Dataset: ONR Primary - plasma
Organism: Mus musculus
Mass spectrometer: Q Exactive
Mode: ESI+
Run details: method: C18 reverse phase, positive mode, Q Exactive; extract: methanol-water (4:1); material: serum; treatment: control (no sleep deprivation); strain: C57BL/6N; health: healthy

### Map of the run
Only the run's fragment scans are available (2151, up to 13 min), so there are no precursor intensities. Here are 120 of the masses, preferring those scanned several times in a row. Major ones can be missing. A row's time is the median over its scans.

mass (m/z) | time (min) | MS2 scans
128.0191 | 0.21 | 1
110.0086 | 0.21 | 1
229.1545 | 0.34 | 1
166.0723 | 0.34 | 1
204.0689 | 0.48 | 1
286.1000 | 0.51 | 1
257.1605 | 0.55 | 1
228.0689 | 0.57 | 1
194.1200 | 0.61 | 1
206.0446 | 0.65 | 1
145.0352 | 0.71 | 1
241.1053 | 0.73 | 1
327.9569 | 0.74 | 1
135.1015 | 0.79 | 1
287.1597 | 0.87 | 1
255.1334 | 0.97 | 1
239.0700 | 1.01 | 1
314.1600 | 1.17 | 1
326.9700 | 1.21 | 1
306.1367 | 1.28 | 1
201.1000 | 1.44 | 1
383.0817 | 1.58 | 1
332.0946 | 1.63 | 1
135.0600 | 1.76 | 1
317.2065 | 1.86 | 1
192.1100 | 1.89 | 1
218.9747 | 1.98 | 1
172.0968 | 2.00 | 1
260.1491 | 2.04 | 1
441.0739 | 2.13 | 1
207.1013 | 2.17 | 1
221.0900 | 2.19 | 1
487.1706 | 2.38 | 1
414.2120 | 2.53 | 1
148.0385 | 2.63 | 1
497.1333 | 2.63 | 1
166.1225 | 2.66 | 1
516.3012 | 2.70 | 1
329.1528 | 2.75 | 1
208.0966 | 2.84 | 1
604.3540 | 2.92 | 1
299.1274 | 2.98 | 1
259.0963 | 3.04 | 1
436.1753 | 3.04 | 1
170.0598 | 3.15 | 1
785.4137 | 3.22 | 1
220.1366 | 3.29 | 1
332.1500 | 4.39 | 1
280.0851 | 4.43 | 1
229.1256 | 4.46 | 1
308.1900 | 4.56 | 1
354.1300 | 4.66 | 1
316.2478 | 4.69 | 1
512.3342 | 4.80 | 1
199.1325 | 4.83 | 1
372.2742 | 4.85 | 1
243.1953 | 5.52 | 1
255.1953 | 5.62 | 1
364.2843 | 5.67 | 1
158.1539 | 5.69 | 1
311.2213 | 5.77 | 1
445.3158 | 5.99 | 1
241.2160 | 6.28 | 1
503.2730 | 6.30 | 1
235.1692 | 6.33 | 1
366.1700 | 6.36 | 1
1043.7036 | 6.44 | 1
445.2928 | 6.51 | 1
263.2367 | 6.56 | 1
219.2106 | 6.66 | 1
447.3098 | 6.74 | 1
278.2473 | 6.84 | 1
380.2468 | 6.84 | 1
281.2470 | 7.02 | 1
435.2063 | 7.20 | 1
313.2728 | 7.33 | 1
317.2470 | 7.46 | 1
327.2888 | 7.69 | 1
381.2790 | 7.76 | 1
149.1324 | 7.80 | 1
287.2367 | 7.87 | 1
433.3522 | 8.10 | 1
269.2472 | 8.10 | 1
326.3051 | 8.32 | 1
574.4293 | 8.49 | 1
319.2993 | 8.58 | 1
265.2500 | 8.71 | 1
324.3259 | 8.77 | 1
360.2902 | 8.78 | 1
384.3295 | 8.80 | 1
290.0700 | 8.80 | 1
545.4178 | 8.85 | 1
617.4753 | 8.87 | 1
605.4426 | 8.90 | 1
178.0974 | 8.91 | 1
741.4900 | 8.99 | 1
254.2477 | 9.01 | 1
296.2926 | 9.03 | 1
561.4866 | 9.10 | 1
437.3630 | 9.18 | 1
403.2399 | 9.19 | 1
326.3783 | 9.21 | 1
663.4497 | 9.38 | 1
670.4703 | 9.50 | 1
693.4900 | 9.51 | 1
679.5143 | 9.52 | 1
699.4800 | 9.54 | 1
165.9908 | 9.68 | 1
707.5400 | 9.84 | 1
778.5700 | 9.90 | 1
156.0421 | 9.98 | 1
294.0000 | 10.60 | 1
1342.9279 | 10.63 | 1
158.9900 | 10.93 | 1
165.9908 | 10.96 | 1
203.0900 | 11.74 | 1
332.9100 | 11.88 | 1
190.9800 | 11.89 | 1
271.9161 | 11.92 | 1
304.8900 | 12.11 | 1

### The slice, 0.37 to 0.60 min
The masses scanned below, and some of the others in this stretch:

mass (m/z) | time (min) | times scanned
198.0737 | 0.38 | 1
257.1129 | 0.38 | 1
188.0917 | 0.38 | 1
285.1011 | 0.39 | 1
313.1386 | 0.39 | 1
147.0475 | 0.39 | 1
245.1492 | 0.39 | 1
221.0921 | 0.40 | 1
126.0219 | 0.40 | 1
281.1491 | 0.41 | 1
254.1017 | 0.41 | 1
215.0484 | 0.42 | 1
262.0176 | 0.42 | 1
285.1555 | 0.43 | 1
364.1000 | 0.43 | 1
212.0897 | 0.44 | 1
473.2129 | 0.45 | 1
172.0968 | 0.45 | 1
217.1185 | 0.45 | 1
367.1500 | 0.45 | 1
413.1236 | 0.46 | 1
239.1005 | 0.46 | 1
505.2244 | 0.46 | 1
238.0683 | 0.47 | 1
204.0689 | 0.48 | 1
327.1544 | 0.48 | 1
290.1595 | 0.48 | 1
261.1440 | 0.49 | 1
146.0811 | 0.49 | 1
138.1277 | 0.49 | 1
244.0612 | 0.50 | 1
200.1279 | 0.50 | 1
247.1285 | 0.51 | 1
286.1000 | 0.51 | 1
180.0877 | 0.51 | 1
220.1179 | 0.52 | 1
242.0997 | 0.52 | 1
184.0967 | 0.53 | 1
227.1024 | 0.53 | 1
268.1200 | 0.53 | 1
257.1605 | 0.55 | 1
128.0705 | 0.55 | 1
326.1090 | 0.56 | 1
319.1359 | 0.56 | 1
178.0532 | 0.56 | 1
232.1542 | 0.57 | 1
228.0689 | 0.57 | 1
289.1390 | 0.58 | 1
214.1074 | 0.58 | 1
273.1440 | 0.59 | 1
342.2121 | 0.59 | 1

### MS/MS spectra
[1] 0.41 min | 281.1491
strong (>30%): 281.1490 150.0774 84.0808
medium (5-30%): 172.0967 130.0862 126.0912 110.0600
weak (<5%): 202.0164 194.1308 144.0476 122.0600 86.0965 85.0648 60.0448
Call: The ion is C14H21N2O4+. (p = 0.99).
Peak formulas, by exact mass:
m/z 281.1490 C14H21N2O4+ precursor
m/z 172.0967 C8H14NO3+ (loss of C6H7NO)
m/z 130.0862 C6H12NO2+ (loss of C8H9NO2)
m/z 126.0912 C7H12NO+ (loss of C7H9NO3)
m/z 122.0600 C7H8NO+ (loss of C7H13NO3)
m/z 110.0600 C6H8NO+ (loss of C8H13NO3)
m/z 86.0965 C5H12N+ (loss of C9H9NO4)
m/z 85.0648 C5H9O+ (loss of C9H12N2O3)
m/z 84.0808 C5H10N+ (loss of C9H11NO4)
m/z 60.0448 C2H6NO+

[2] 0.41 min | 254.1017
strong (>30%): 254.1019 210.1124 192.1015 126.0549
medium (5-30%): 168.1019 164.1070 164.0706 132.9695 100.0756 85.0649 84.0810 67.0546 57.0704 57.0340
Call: The ion is C12H16NO5+. (p = 0.98).
Peak formulas, by exact mass:
m/z 254.1019 C12H16NO5+ precursor
m/z 210.1124 C11H16NO3+ (loss of CO2)
m/z 192.1015 C11H14NO2+ (loss of CH2O3)
m/z 168.1019 C9H14NO2+ (loss of C3H2O3)
m/z 164.1070 C10H14NO+ (loss of C2H2O4)
m/z 164.0706 C9H10NO2+ (loss of C3H6O3)
m/z 126.0549 C6H8NO2+ (loss of C6H8O3)
m/z 100.0756 C5H10NO+ (loss of C7H6O4)
m/z 85.0649 C5H9O+ (loss of C7H7NO4)
m/z 84.0810 C5H10N+ (loss of C7H6O5)
m/z 67.0546 C5H7+ (loss of C7H9NO5)
m/z 57.0704 C4H9+ (loss of C8H7NO5)
m/z 57.0340 C3H5O+ (loss of C9H11NO4)

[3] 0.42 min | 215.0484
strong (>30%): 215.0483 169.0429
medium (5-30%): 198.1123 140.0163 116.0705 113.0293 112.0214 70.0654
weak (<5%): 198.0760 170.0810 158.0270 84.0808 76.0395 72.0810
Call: [M+H]+ of C8H10N2O3S; best candidate, uncertain: 2-[[2-(4-methyl-1,3-thiazol-5-yl)acetyl]amino]acetic acid, Cc1ncsc1CC(=O)NCC(=O)O. (p = 0.63). Class: Carboxylic acids and derivatives.
Peak formulas, by exact mass:
m/z 215.0483 C8H11N2O3S+ precursor
m/z 169.0429 C7H9N2OS+ (loss of CH2O2)
m/z 158.0270 C6H8NO2S+ (loss of C2H3NO)
m/z 140.0163 C6H6NOS+ (loss of C2H5NO2)
m/z 116.0705 C5H10NO2+ (loss of C3HNOS)
m/z 112.0214 C5H6NS+ (loss of C3H5NO3)
m/z 84.0808 C5H10N+ (loss of C3HNO3S)
m/z 76.0395 C2H6NO2+ (loss of C6H5NOS)
m/z 70.0654 C4H8N+ (loss of C4H3NO3S)
Structure candidates for C8H10N2O3S [M+H]+, most likely first:
2-[[2-(4-methyl-1,3-thiazol-5-yl)acetyl]amino]acetic acid, Cc1ncsc1CC(=O)NCC(=O)O 0.63
something else 0.37

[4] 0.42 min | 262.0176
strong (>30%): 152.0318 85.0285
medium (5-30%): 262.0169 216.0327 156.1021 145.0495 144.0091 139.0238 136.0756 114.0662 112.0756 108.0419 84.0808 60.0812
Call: Fragments with one fitting formula: 60.0812 C3H10N+. Formula candidates: C7H13NNaO4S2+, score 0.17.

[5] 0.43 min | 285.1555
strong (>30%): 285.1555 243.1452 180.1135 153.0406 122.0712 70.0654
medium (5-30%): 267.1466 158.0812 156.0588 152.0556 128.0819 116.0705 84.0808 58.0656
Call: C12H21N4O4+; most likely C12H20N4O4 as [M+H]+. No structure assigned. (p = 0.76).
Peak formulas, by exact mass:
m/z 285.1555 C12H21N4O4+ precursor
m/z 243.1452 C10H19N4O3+ (loss of C2H2O)
m/z 180.1135 C9H14N3O+ (loss of C3H7NO3)
m/z 158.0812 C7H12NO3+ (loss of C5H9N3O)
m/z 153.0406 C5H5N4O2+ (loss of C7H16O2)
m/z 128.0819 C5H10N3O+ (loss of C7H11NO3)
m/z 122.0712 C6H8N3+ (loss of C6H13NO4)
m/z 116.0705 C5H10NO2+ (loss of C7H11N3O2)
m/z 84.0808 C5H10N+
m/z 70.0654 C4H8N+
m/z 58.0656 C3H8N+

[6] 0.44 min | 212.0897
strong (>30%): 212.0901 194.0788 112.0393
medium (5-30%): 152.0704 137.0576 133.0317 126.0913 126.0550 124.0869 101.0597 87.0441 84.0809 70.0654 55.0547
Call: C8H15NNaO4+; most likely C8H15NO4 as [M+Na]+. No structure assigned. This ion alone may not settle the call. (p = 0.80).
Peak formulas, by exact mass:
m/z 212.0901 C8H15NNaO4+ precursor
m/z 194.0788 C8H13NNaO3+ (loss of H2O)
m/z 152.0704 C8H10NO2+
m/z 137.0576 C6H10NaO2+ (loss of C2H5NO2)
m/z 126.0913 C7H12NO+ (loss of CH3NaO3)
m/z 126.0550 C6H8NO2+
m/z 112.0393 C5H6NO2+
m/z 101.0597 C5H9O2+ (loss of C3H6NNaO2)
m/z 87.0441 C4H7O2+ (loss of C4H8NNaO2)
m/z 84.0809 C5H10N+ (loss of C3H5NaO4)
m/z 70.0654 C4H8N+ (loss of C4H7NaO4)
m/z 55.0547 C4H7+ (loss of C4H8NNaO4)

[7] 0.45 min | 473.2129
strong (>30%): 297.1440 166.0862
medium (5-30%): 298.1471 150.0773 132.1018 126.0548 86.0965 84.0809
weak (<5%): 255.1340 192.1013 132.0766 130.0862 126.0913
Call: Fragments with one fitting formula: 150.0773 C6H8N5+, 132.1018 C6H14NO2+, 126.0548 C6H8NO2+, 86.0965 C5H12N+, 84.0809 C5H10N+.

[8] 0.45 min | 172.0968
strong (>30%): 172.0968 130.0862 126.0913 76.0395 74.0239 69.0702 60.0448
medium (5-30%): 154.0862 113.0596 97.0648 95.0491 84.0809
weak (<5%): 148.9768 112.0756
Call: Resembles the [M+H]+ spectrum of 3,4,5,6-Tetrahydrohippuric acid (O=C(O)C=NC(=O)C1CCCCC1, m/z 184.0968); the precursor differs by -C. Likely C8H13NO3, observed as [M+H]+. Treat the relationship as a lead only.
Peak formulas, by exact mass:
m/z 172.0968 C8H14NO3+ precursor
m/z 154.0862 C8H12NO2+ (loss of H2O)
m/z 130.0862 C6H12NO2+ (loss of C2H2O)
m/z 126.0913 C7H12NO+ (loss of CH2O2)
m/z 112.0756 C6H10NO+ (loss of C2H4O2)
m/z 97.0648 C6H9O+ (loss of C2H5NO2)
m/z 84.0809 C5H10N+ (loss of C3H4O3)
m/z 76.0395 C2H6NO2+ (loss of C6H8O)
m/z 74.0239 C2H4NO2+ (loss of C6H10O)
m/z 69.0702 C5H9+ (loss of C3H5NO3)

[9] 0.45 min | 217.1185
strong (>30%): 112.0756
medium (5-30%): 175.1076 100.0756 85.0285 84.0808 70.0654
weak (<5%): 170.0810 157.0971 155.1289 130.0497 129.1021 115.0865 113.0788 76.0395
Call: Level 2: 2,5-Bis(acetylamino)pentanoic acid | C9H16N2O4 | [M+H]+ | CC(=O)NCCCC(NC(C)=O)C(=O)O. Class: Organic acids and derivatives > Carboxylic acids and derivatives.
Peak formulas, by exact mass:
m/z 175.1076 C7H15N2O3+ (loss of C2H2O)
m/z 157.0971 C7H13N2O2+ (loss of C2H4O2)
m/z 129.1021 C6H13N2O+ (loss of C3H4O3)
m/z 115.0865 C5H11N2O+ (loss of C4H6O3)
m/z 112.0756 C6H10NO+ (loss of C3H7NO3)
m/z 85.0285 C4H5O2+ (loss of C5H12N2O2)
m/z 84.0808 C5H10N+ (loss of C4H7NO4)
m/z 70.0654 C4H8N+ (loss of C5H9NO4)

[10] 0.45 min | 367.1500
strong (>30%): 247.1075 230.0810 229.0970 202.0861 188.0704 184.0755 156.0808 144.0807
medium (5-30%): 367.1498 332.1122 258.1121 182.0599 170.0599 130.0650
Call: Best formula C17H22N2O7 as [M+H]+; not identified further.
Peak formulas, by exact mass:
m/z 367.1498 C17H23N2O7+ precursor
m/z 332.1122 C17H18NO6+ (loss of H2O + NH3)
m/z 258.1121 C15H16NO3+ (loss of C2H7NO4)
m/z 247.1075 C13H15N2O3+ (loss of C4H8O4)
m/z 230.0810 C13H12NO3+ (loss of C4H11NO4)
m/z 229.0970 C13H13N2O2+ (loss of C4H10O5)
m/z 202.0861 C12H12NO2+ (loss of C5H11NO5)
m/z 188.0704 C11H10NO2+ (loss of C6H13NO5)
m/z 184.0755 C12H10NO+ (loss of C5H13NO6)
m/z 182.0599 C12H8NO+
m/z 170.0599 C11H8NO+ (loss of C6H15NO6)
m/z 156.0808 C11H10N+
m/z 144.0807 C10H10N+
m/z 130.0650 C9H8N+

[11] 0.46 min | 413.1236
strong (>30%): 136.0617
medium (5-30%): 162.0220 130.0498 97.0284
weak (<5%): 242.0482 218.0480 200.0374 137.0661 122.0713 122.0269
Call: C15H21N6O6S+; most likely C15H20N6O6S as [M+H]+. No structure assigned. (p = 0.99).
Peak formulas, by exact mass:
m/z 218.0480 C8H12NO4S+ (loss of C7H9N5O2)
m/z 200.0374 C8H10NO3S+
m/z 162.0220 C5H8NO3S+
m/z 136.0617 C5H6N5+
m/z 130.0498 C5H8NO3+
m/z 97.0284 C5H5O2+
Structure candidates for C15H20N6O6S [M+H]+, most likely first:
CC(=O)NC(CSCC1OC(n2cnc3c(N)ncnc32)C(O)C1O)C(=O)O (in silico) 0.22
something else 0.78

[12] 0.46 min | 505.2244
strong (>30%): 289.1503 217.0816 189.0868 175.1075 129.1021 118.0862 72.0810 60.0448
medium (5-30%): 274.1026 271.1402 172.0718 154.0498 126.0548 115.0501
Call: C19H33N6O10+; most likely C19H32N6O10 as [M+H]+. No structure assigned. (p = 0.92). Class: Polypeptides.
Peak formulas, by exact mass:
m/z 289.1503 C11H21N4O5+
m/z 274.1026 C10H16N3O6+
m/z 271.1402 C11H19N4O4+
m/z 217.0816 C8H13N2O5+
m/z 189.0868 C7H13N2O4+
m/z 175.1075 C7H15N2O3+
m/z 172.0718 C6H10N3O3+
m/z 154.0498 C7H8NO3+
m/z 129.1021 C6H13N2O+
m/z 126.0548 C6H8NO2+
m/z 118.0862 C5H12NO2+
m/z 115.0501 C4H7N2O2+
m/z 72.0810 C4H10N+
m/z 60.0448 C2H6NO+
Structure candidates for C19H32N6O10 [M+H]+, most likely first:
CC(C)C(NC(=O)CNC(=O)CNC(=O)CNC(=O)C(CCC(=O)O)NC(=O)C(N)CO)C(=O)O (in silico) 0.19
something else 0.81

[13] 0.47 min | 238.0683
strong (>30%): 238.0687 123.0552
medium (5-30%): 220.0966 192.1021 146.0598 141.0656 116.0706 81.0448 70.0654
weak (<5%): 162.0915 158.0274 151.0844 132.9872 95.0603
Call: Fragments with one fitting formula: 116.0706 C5H10NO2+, 81.0448 C4H5N2+, 70.0654 C4H8N+. Formula candidates: C7H16N3O2S2+, score 0.19.

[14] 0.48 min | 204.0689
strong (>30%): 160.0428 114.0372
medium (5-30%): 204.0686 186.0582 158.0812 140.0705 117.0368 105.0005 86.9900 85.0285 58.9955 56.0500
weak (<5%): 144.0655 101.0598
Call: Tentative composition C8H14NO3S+. (p = 0.70).
Peak formulas, by exact mass:
m/z 204.0686 C8H14NO3S+ precursor
m/z 186.0582 C8H12NO2S+ (loss of H2O)
m/z 160.0428 C6H10NO2S+ (loss of C2H4O)
m/z 158.0812 C7H12NO3+ (loss of CH2S)
m/z 144.0655 C6H10NO3+ (loss of C2H4S)
m/z 140.0705 C7H10NO2+ (loss of CH4OS)
m/z 117.0368 C5H9OS+ (loss of C3H5NO2)
m/z 114.0372 C5H8NS+ (loss of C3H6O3)
m/z 105.0005 C3H5O2S+ (loss of C5H9NO)
m/z 101.0598 C5H9O2+ (loss of C3H5NOS)
m/z 86.9900 C3H3OS+ (loss of C5H11NO2)
m/z 85.0285 C4H5O2+ (loss of C4H9NOS)
m/z 58.9955 C2H3S+ (loss of C6H11NO3)
m/z 56.0500 C3H6N+ (loss of C5H8O3S)

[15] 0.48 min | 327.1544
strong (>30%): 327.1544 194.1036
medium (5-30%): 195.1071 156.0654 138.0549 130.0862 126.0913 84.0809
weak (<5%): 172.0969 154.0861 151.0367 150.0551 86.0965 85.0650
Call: Fragments with one fitting formula: 156.0654 C7H10NO3+, 138.0549 C7H8NO2+, 130.0862 C6H12NO2+, 126.0913 C7H12NO+, 84.0809 C5H10N+.

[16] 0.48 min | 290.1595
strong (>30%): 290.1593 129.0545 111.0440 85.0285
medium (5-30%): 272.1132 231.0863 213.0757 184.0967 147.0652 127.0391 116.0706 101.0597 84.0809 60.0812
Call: Level 3: CAR 6:1;O2 | C13H23NO6 | [M+H]+. Only the carbons, unsaturation and extra oxygens of the chain are known.
Peak formulas, by exact mass:
m/z 290.1593 C13H24NO6+ precursor
m/z 231.0863 C10H15O6+ (loss of C3H9N)
m/z 213.0757 C10H13O5+
m/z 184.0967 C9H14NO3+ (loss of C4H10O3)
m/z 147.0652 C6H11O4+ (loss of C7H13NO2)
m/z 129.0545 C6H9O3+ (loss of C7H15NO3)
m/z 127.0391 C6H7O3+ (loss of C7H17NO3)
m/z 116.0706 C5H10NO2+ (loss of C8H14O4)
m/z 111.0440 C6H7O2+ (loss of C7H17NO4)
m/z 101.0597 C5H9O2+ (loss of C8H15NO4)
m/z 85.0285 C4H5O2+
m/z 84.0809 C5H10N+
m/z 60.0812 C3H10N+

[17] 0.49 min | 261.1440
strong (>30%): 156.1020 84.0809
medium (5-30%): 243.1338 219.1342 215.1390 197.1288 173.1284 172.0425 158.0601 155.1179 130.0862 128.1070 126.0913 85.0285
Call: C11H21N2O5+; most likely C11H20N2O5 as [M+H]+. No structure assigned. (p = 0.94). Class: Carboxylic acids and derivatives.
Peak formulas, by exact mass:
m/z 243.1338 C11H19N2O4+ (loss of H2O)
m/z 219.1342 C9H19N2O4+ (loss of C2H2O)
m/z 215.1390 C10H19N2O3+ (loss of CH2O2)
m/z 197.1288 C10H17N2O2+ (loss of CH2O2 + H2O)
m/z 173.1284 C8H17N2O2+ (loss of C3H4O3)
m/z 158.0601 C10H8NO+
m/z 156.1020 C8H14NO2+ (loss of C3H7NO3)
m/z 155.1179 C8H15N2O+ (loss of C3H6O4)
m/z 130.0862 C6H12NO2+ (loss of C5H9NO3)
m/z 128.1070 C7H14NO+ (loss of C4H7NO4)
m/z 126.0913 C7H12NO+ (loss of C4H9NO4)
m/z 85.0285 C4H5O2+ (loss of C7H16N2O3)
m/z 84.0809 C5H10N+ (loss of C6H11NO5)
Structure candidates for C11H20N2O5 [M+H]+, most likely first:
CC(=O)NC(CCCCNC(=O)C(C)O)C(=O)O (in silico) 0.13
something else 0.87

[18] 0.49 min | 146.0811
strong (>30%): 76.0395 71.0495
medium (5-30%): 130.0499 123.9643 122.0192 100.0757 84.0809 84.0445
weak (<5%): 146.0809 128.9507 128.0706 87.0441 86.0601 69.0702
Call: [M+H]+ of C6H11NO3; best candidate, uncertain: N-Isobutyrylglycine, CC(C)C(=O)NCC(=O)O. (p = 0.64). Class: Carboxylic acids and derivatives.
Peak formulas, by exact mass:
m/z 146.0809 C6H12NO3+ precursor
m/z 130.0499 C5H8NO3+ (loss of CH4)
m/z 100.0757 C5H10NO+ (loss of CH2O2)
m/z 86.0601 C4H8NO+ (loss of C2H4O2)
m/z 84.0809 C5H10N+ (loss of CH2O3)
m/z 84.0445 C4H6NO+ (loss of C2H6O2)
m/z 76.0395 C2H6NO2+ (loss of C4H6O)
m/z 71.0495 C4H7O+ (loss of C2H5NO2)
Structure candidates for C6H11NO3 [M+H]+, most likely first:
N-Isobutyrylglycine, CC(C)C(=O)NCC(=O)O 0.64
N-butyrylglycine, CCCC(=O)NCC(=O)O 0.11
something else 0.25

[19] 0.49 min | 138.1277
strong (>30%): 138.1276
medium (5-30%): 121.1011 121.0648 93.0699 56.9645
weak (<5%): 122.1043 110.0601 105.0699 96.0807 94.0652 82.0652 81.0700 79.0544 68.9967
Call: The ion is C9H16N+. (p = 0.95).
Peak formulas, by exact mass:
m/z 138.1276 C9H16N+ precursor
m/z 121.1011 C9H13+ (loss of NH3)
m/z 96.0807 C6H10N+ (loss of C3H6)
m/z 94.0652 C6H8N+ (loss of C3H8)
m/z 93.0699 C7H9+ (loss of C2H7N)
m/z 82.0652 C5H8N+ (loss of C4H8)
m/z 81.0700 C6H9+ (loss of C3H7N)
m/z 79.0544 C6H7+ (loss of C3H9N)

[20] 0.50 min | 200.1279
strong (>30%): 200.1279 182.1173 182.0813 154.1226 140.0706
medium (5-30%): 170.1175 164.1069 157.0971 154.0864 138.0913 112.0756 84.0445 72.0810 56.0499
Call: The ion is C10H18NO3+. (p = 0.99).
Peak formulas, by exact mass:
m/z 200.1279 C10H18NO3+ precursor
m/z 182.1173 C10H16NO2+ (loss of H2O)
m/z 170.1175 C9H16NO2+ (loss of CH2O)
m/z 164.1069 C10H14NO+ (loss of 2 H2O)
m/z 154.1226 C9H16NO+ (loss of CH2O2)
m/z 154.0864 C8H12NO2+ (loss of C2H6O)
m/z 140.0706 C7H10NO2+ (loss of C3H8O)
m/z 138.0913 C8H12NO+ (loss of C2H6O2)
m/z 112.0756 C6H10NO+ (loss of C4H8O2)
m/z 84.0445 C4H6NO+ (loss of C6H12O2)
m/z 72.0810 C4H10N+ (loss of C6H8O3)
m/z 56.0499 C3H6N+ (loss of C7H12O3)

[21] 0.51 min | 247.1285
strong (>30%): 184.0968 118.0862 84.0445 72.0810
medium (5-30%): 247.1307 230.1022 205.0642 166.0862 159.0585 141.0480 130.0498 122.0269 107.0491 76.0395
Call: C10H19N2O5+; most likely C10H18N2O5 as [M+H]+. No structure assigned. (p = 0.99). Class: Carboxylic acids and derivatives.
Peak formulas, by exact mass:
m/z 247.1307 C10H19N2O5+ precursor
m/z 230.1022 C10H16NO5+ (loss of NH3)
m/z 184.0968 C9H14NO3+ (loss of CH5NO2)
m/z 166.0862 C9H12NO2+
m/z 130.0498 C5H8NO3+ (loss of C5H11NO2)
m/z 118.0862 C5H12NO2+ (loss of C5H7NO3)
m/z 107.0491 C7H7O+
m/z 84.0445 C4H6NO+ (loss of C6H13NO4)
m/z 76.0395 C2H6NO2+ (loss of C8H13NO3)
m/z 72.0810 C4H10N+ (loss of C6H9NO5)
Structure candidates for C10H18N2O5 [M+H]+, most likely first:
2-amino-5-[[(1S)-1-carboxybutyl]amino]-5-oxopentanoic acid, CCCC(NC(=O)CCC(N)C(=O)O)C(=O)O 0.36
gamma-glutamylvaline, CC(C)C(NC(=O)CCC(N)C(=O)O)C(=O)O 0.32
something else 0.32

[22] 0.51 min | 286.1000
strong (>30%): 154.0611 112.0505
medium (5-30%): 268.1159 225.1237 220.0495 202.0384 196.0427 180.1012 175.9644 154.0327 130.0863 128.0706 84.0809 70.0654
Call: Fragments with one fitting formula: 130.0863 C6H12NO2+, 128.0706 C6H10NO2+, 112.0505 C4H6N3O+, 84.0809 C5H10N+, 70.0654 C4H8N+.

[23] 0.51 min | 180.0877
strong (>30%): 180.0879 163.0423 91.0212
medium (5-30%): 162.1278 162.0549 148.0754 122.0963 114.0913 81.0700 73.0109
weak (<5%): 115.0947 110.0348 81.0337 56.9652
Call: Tentative composition C7H10N5O+. This spectrum alone may not be enough to confirm it.

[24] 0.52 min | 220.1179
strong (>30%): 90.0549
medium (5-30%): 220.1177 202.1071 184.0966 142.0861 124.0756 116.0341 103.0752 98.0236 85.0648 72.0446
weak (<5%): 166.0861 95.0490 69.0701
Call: pantothenic acid, C9H17NO5, [M+H]+, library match (level 2). SMILES CC(C)(CO)C(O)C(=O)NCCC(=O)O.
Peak formulas, by exact mass:
m/z 220.1177 C9H18NO5+ precursor
m/z 202.1071 C9H16NO4+ (loss of H2O)
m/z 184.0966 C9H14NO3+ (loss of 2 H2O)
m/z 166.0861 C9H12NO2+ (loss of 3 H2O)
m/z 142.0861 C7H12NO2+ (loss of C2H6O3)
m/z 124.0756 C7H10NO+
m/z 116.0341 C4H6NO3+ (*C(=O)NCCC(=O)O)
m/z 103.0752 C5H11O2+ (*C(O)C(C)(C)CO)
m/z 98.0236 C4H4NO2+
m/z 95.0490 C6H7O+
m/z 90.0549 C3H8NO2+ (loss of C6H10O3)
m/z 85.0648 C5H9O+ (loss of C4H9NO4)
m/z 72.0446 C3H6NO+ (loss of C6H12O4)
m/z 69.0701 C5H9+ (loss of C4H9NO5)

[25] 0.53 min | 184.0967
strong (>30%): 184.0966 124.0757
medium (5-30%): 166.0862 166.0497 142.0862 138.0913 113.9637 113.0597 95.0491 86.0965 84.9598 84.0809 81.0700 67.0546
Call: Comes out with scan 24, and together they fit one molecule, C9H17NO5, as [M+H]+ there and [M+H-2H2O]+ here. The ion is then C9H14NO3+.
Peak formulas, by exact mass:
m/z 184.0966 C9H14NO3+ precursor
m/z 166.0862 C9H12NO2+ (loss of H2O)
m/z 142.0862 C7H12NO2+ (loss of C2H2O)
m/z 138.0913 C8H12NO+ (loss of CH2O2)
m/z 124.0757 C7H10NO+ (loss of C2H4O2)
m/z 113.0597 C6H9O2+ (loss of C3H5NO)
m/z 95.0491 C6H7O+ (loss of C3H7NO2)
m/z 86.0965 C5H12N+ (loss of C4H2O3)
m/z 84.0809 C5H10N+ (loss of C4H4O3)
m/z 81.0700 C6H9+ (loss of C3H5NO3)
m/z 67.0546 C5H7+ (loss of C4H7NO3)

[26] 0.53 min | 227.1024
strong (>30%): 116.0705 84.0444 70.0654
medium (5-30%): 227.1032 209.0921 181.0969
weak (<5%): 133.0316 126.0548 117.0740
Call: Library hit: PyroGlu-Pro; C10H14N2O4; [M+H]+; O=C1CCC(C(=O)N2CCCC2C(=O)O)N1. Regioisomers cannot be ruled out by MS2. Compound class: Organic acids and derivatives > Carboxylic acids and derivatives.
Peak formulas, by exact mass:
m/z 227.1032 C10H15N2O4+ precursor
m/z 209.0921 C10H13N2O3+ (loss of H2O)
m/z 181.0969 C9H13N2O2+ (loss of CH2O2)
m/z 116.0705 C5H10NO2+ (loss of C5H5NO2)
m/z 84.0444 C4H6NO+ (*C1CCC(=O)N1)
m/z 70.0654 C4H8N+ pyrrolinium (proline/pyrrolidine immonium)

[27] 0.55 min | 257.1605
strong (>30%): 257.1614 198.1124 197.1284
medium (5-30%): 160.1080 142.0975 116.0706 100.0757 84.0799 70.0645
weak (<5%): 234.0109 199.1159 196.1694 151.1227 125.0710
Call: C11H21N4O3+; most likely C11H20N4O3 as [M+H]+. No structure assigned. (p = 0.96).
Peak formulas, by exact mass:
m/z 257.1614 C11H21N4O3+ precursor
m/z 198.1124 C10H16NO3+ (loss of CH5N3)
m/z 197.1284 C10H17N2O2+ (loss of CH4N2O)
m/z 160.1080 C6H14N3O2+ (loss of C5H7NO)
m/z 142.0975 C6H12N3O+ (loss of C5H9NO2)
m/z 116.0706 C5H10NO2+ (loss of C6H11N3O)
m/z 100.0757 C5H10NO+ (loss of C6H11N3O2)
m/z 84.0799 C5H10N+ (loss of C6H11N3O3)
m/z 70.0645 C4H8N+ (loss of C7H13N3O3)
Structure candidates for C11H20N4O3 [M+H]+, most likely first:
N=C(N)NCCCCC(=O)N1CCCC1C(=O)O (in silico) 0.20
something else 0.80

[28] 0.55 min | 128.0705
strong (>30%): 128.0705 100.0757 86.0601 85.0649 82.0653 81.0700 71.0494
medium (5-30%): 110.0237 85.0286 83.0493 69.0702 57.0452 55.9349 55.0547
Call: The ion is C6H10NO2+. (p = 1.00).
Peak formulas, by exact mass:
m/z 128.0705 C6H10NO2+ precursor
m/z 100.0757 C5H10NO+ (loss of CO)
m/z 86.0601 C4H8NO+ (loss of C2H2O)
m/z 85.0649 C5H9O+ (loss of HNCO)
m/z 85.0286 C4H5O2+ (loss of C2H5N)
m/z 83.0493 C5H7O+ (loss of CH3NO)
m/z 82.0653 C5H8N+ (loss of CH2O2)
m/z 71.0494 C4H7O+ (loss of C2H3NO)
m/z 69.0702 C5H9+ (loss of CHNO2)
m/z 55.0547 C4H7+ (loss of C2H3NO2)

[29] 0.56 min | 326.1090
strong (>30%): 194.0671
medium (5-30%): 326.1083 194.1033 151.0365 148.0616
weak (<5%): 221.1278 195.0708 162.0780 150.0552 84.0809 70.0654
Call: C12H16N5O6+ fits the precursor's mass; [M+H]+ of C12H15N5O6. Structure not assigned.
Peak formulas, by exact mass:
m/z 326.1083 C12H16N5O6+ precursor
m/z 194.1033 C8H12N5O+ (loss of C4H4O5)
m/z 194.0671 C7H8N5O2+ (loss of C5H8O4)
m/z 148.0616 C6H6N5+ (loss of C6H10O6)
m/z 84.0809 C5H10N+

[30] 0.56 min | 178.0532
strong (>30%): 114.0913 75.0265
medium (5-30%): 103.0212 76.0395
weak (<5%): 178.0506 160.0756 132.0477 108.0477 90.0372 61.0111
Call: C6H12NO3S+; most likely C6H11NO3S as [M+H]+. No structure assigned. (p = 0.98). Class: Carboxylic acids and derivatives.
Peak formulas, by exact mass:
m/z 114.0913 C6H12NO+ (loss of O2S)
m/z 103.0212 C4H7OS+ (loss of C2H5NO2)
m/z 76.0395 C2H6NO2+ (loss of C4H6OS)
m/z 75.0265 C3H7S+ (loss of C3H5NO3)
Structure candidates for C6H11NO3S [M+H]+, most likely first:
2-(3-methylsulfanylpropanoylamino)acetic acid, CSCCC(=O)NCC(=O)O (in silico) 0.20
something else 0.80

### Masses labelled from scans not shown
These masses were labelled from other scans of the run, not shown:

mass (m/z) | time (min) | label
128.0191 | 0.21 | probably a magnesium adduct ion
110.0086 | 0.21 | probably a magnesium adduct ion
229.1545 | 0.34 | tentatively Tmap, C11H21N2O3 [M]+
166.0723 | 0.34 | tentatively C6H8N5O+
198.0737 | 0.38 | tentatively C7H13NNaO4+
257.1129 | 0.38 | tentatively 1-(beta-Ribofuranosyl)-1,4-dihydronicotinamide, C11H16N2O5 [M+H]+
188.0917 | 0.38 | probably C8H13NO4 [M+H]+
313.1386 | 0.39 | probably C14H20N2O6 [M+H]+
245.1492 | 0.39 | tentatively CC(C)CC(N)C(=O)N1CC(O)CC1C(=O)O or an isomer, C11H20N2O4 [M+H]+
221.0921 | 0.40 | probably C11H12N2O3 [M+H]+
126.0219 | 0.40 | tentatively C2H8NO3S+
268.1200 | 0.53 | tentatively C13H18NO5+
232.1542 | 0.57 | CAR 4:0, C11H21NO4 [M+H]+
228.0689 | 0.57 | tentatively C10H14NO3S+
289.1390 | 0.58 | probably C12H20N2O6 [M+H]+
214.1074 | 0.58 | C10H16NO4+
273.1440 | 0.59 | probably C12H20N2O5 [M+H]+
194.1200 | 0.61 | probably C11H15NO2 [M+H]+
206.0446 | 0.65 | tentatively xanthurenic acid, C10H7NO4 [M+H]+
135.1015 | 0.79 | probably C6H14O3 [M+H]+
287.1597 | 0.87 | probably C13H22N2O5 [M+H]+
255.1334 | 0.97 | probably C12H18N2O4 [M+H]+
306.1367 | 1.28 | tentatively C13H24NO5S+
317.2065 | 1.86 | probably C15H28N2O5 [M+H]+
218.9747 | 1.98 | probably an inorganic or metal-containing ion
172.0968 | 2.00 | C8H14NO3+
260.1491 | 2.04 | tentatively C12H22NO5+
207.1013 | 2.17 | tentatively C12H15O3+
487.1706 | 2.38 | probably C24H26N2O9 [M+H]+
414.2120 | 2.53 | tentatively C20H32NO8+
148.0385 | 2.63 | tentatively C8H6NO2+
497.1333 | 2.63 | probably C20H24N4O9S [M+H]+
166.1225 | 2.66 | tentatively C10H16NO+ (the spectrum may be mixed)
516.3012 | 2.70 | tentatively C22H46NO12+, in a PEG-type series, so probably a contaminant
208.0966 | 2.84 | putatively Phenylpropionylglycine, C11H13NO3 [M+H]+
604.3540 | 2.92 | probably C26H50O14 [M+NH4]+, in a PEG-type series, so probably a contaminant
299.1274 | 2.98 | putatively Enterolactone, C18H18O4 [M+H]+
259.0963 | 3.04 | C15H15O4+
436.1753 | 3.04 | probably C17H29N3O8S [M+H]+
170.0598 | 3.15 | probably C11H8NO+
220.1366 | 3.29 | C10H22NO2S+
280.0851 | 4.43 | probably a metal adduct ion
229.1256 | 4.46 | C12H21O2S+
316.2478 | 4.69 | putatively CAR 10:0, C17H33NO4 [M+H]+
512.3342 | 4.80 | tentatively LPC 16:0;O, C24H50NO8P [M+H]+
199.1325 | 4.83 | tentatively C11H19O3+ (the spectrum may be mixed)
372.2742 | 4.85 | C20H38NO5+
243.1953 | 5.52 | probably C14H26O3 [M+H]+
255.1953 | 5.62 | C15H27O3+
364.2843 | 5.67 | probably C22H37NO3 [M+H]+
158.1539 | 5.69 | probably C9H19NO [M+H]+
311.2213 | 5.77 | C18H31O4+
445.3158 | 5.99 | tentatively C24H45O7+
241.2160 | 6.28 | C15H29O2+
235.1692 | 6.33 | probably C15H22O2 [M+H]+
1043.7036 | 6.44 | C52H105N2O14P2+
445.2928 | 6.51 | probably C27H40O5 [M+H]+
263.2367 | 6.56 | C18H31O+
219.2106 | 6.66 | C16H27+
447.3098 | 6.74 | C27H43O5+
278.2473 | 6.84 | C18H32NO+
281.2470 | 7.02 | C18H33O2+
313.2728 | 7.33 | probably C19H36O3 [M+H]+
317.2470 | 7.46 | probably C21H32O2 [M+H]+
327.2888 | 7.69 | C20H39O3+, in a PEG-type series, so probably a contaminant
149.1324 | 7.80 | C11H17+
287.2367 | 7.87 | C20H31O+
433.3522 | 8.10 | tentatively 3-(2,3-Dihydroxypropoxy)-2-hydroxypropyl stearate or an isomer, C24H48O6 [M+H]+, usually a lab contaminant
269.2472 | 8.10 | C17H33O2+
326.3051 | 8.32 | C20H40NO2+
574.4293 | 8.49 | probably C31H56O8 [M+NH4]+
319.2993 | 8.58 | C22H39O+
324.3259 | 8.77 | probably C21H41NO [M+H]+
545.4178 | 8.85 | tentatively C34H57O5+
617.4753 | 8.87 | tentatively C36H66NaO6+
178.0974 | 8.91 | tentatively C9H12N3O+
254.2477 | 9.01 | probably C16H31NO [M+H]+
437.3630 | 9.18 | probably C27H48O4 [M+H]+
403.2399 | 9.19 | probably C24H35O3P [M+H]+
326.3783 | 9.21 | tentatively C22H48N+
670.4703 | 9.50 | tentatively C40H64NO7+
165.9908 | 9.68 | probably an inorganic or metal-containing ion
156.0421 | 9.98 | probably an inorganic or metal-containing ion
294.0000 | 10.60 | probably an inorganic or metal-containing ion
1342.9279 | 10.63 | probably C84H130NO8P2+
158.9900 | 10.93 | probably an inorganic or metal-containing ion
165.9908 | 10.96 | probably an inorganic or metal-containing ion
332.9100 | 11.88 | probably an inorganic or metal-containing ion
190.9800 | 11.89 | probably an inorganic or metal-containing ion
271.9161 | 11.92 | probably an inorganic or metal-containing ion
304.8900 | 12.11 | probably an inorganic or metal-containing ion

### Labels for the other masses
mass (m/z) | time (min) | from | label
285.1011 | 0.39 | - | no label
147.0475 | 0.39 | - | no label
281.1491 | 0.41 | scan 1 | C14H21N2O4+
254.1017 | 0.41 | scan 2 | C12H16NO5+
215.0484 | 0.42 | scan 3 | tentatively 2-[[2-(4-methyl-1,3-thiazol-5-yl)acetyl]amino]acetic acid, C8H10N2O3S [M+H]+
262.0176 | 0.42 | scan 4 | no label
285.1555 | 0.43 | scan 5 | probably C12H20N4O4 [M+H]+
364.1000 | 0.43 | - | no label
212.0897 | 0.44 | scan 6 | probably C8H15NO4 [M+Na]+
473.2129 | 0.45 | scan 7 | no label
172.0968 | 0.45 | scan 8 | probably C8H13NO3 [M+H]+
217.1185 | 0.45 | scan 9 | putatively 2,5-Bis(acetylamino)pentanoic acid, C9H16N2O4 [M+H]+
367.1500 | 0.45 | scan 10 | probably C17H22N2O7 [M+H]+
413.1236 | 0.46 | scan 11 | probably C15H20N6O6S [M+H]+
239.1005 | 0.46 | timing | probably [M+Na]+ of the molecule that gives 217.1185 (putatively 2,5-Bis(acetylamino)pentanoic acid)
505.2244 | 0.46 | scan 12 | probably C19H32N6O10 [M+H]+
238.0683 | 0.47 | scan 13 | no label
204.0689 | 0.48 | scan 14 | tentatively C8H14NO3S+
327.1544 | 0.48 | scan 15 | no label
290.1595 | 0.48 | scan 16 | CAR 6:1;O2, C13H23NO6 [M+H]+
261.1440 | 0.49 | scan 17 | probably C11H20N2O5 [M+H]+
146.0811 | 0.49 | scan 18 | tentatively N-Isobutyrylglycine, C6H11NO3 [M+H]+
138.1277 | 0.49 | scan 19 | C9H16N+
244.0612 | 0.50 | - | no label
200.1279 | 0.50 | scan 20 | C10H18NO3+
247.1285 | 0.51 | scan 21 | probably C10H18N2O5 [M+H]+
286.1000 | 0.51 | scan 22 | no label
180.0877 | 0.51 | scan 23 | tentatively C7H10N5O+
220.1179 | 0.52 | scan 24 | putatively pantothenic acid, C9H17NO5 [M+H]+
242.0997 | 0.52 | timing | probably [M+Na]+ of the molecule that gives 220.1179 (putatively pantothenic acid)
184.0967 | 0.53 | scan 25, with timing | probably [M+H-2H2O]+ of the molecule that gives 220.1179 (putatively pantothenic acid)
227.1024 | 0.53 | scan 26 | putatively PyroGlu-Pro, C10H14N2O4 [M+H]+
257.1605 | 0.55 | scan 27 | probably C11H20N4O3 [M+H]+
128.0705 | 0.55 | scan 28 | C6H10NO2+
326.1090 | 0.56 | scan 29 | probably C12H15N5O6 [M+H]+
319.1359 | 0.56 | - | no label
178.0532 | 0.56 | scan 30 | probably C6H11NO3S [M+H]+
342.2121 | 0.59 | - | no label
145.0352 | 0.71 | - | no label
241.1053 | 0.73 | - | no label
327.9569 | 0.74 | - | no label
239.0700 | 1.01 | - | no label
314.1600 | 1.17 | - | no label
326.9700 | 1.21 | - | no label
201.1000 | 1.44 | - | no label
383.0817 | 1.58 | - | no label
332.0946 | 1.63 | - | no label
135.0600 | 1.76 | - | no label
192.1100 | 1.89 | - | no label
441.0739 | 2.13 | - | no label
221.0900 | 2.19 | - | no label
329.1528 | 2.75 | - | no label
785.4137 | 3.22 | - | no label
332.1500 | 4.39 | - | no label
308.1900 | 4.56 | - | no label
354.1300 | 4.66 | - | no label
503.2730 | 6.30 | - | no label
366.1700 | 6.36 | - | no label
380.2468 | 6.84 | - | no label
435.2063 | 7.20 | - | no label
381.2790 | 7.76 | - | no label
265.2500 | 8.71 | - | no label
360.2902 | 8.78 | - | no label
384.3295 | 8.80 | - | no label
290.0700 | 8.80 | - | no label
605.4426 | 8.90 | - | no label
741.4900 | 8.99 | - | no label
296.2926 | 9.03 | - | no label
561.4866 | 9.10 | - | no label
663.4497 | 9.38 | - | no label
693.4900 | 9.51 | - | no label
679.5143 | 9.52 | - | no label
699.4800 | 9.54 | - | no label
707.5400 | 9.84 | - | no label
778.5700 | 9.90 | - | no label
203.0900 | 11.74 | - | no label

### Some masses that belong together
- At 0.45 min, 2 masses probably come from one molecule, putatively 2,5-Bis(acetylamino)pentanoic acid (C9H16N2O4): 217.1185 [M+H]+ and 239.1005 [M+Na]+.
- At 0.52 min, 3 masses probably come from one molecule, putatively pantothenic acid (C9H17NO5): 220.1179 [M+H]+, 242.0997 [M+Na]+ and 184.0967 [M+H-2H2O]+.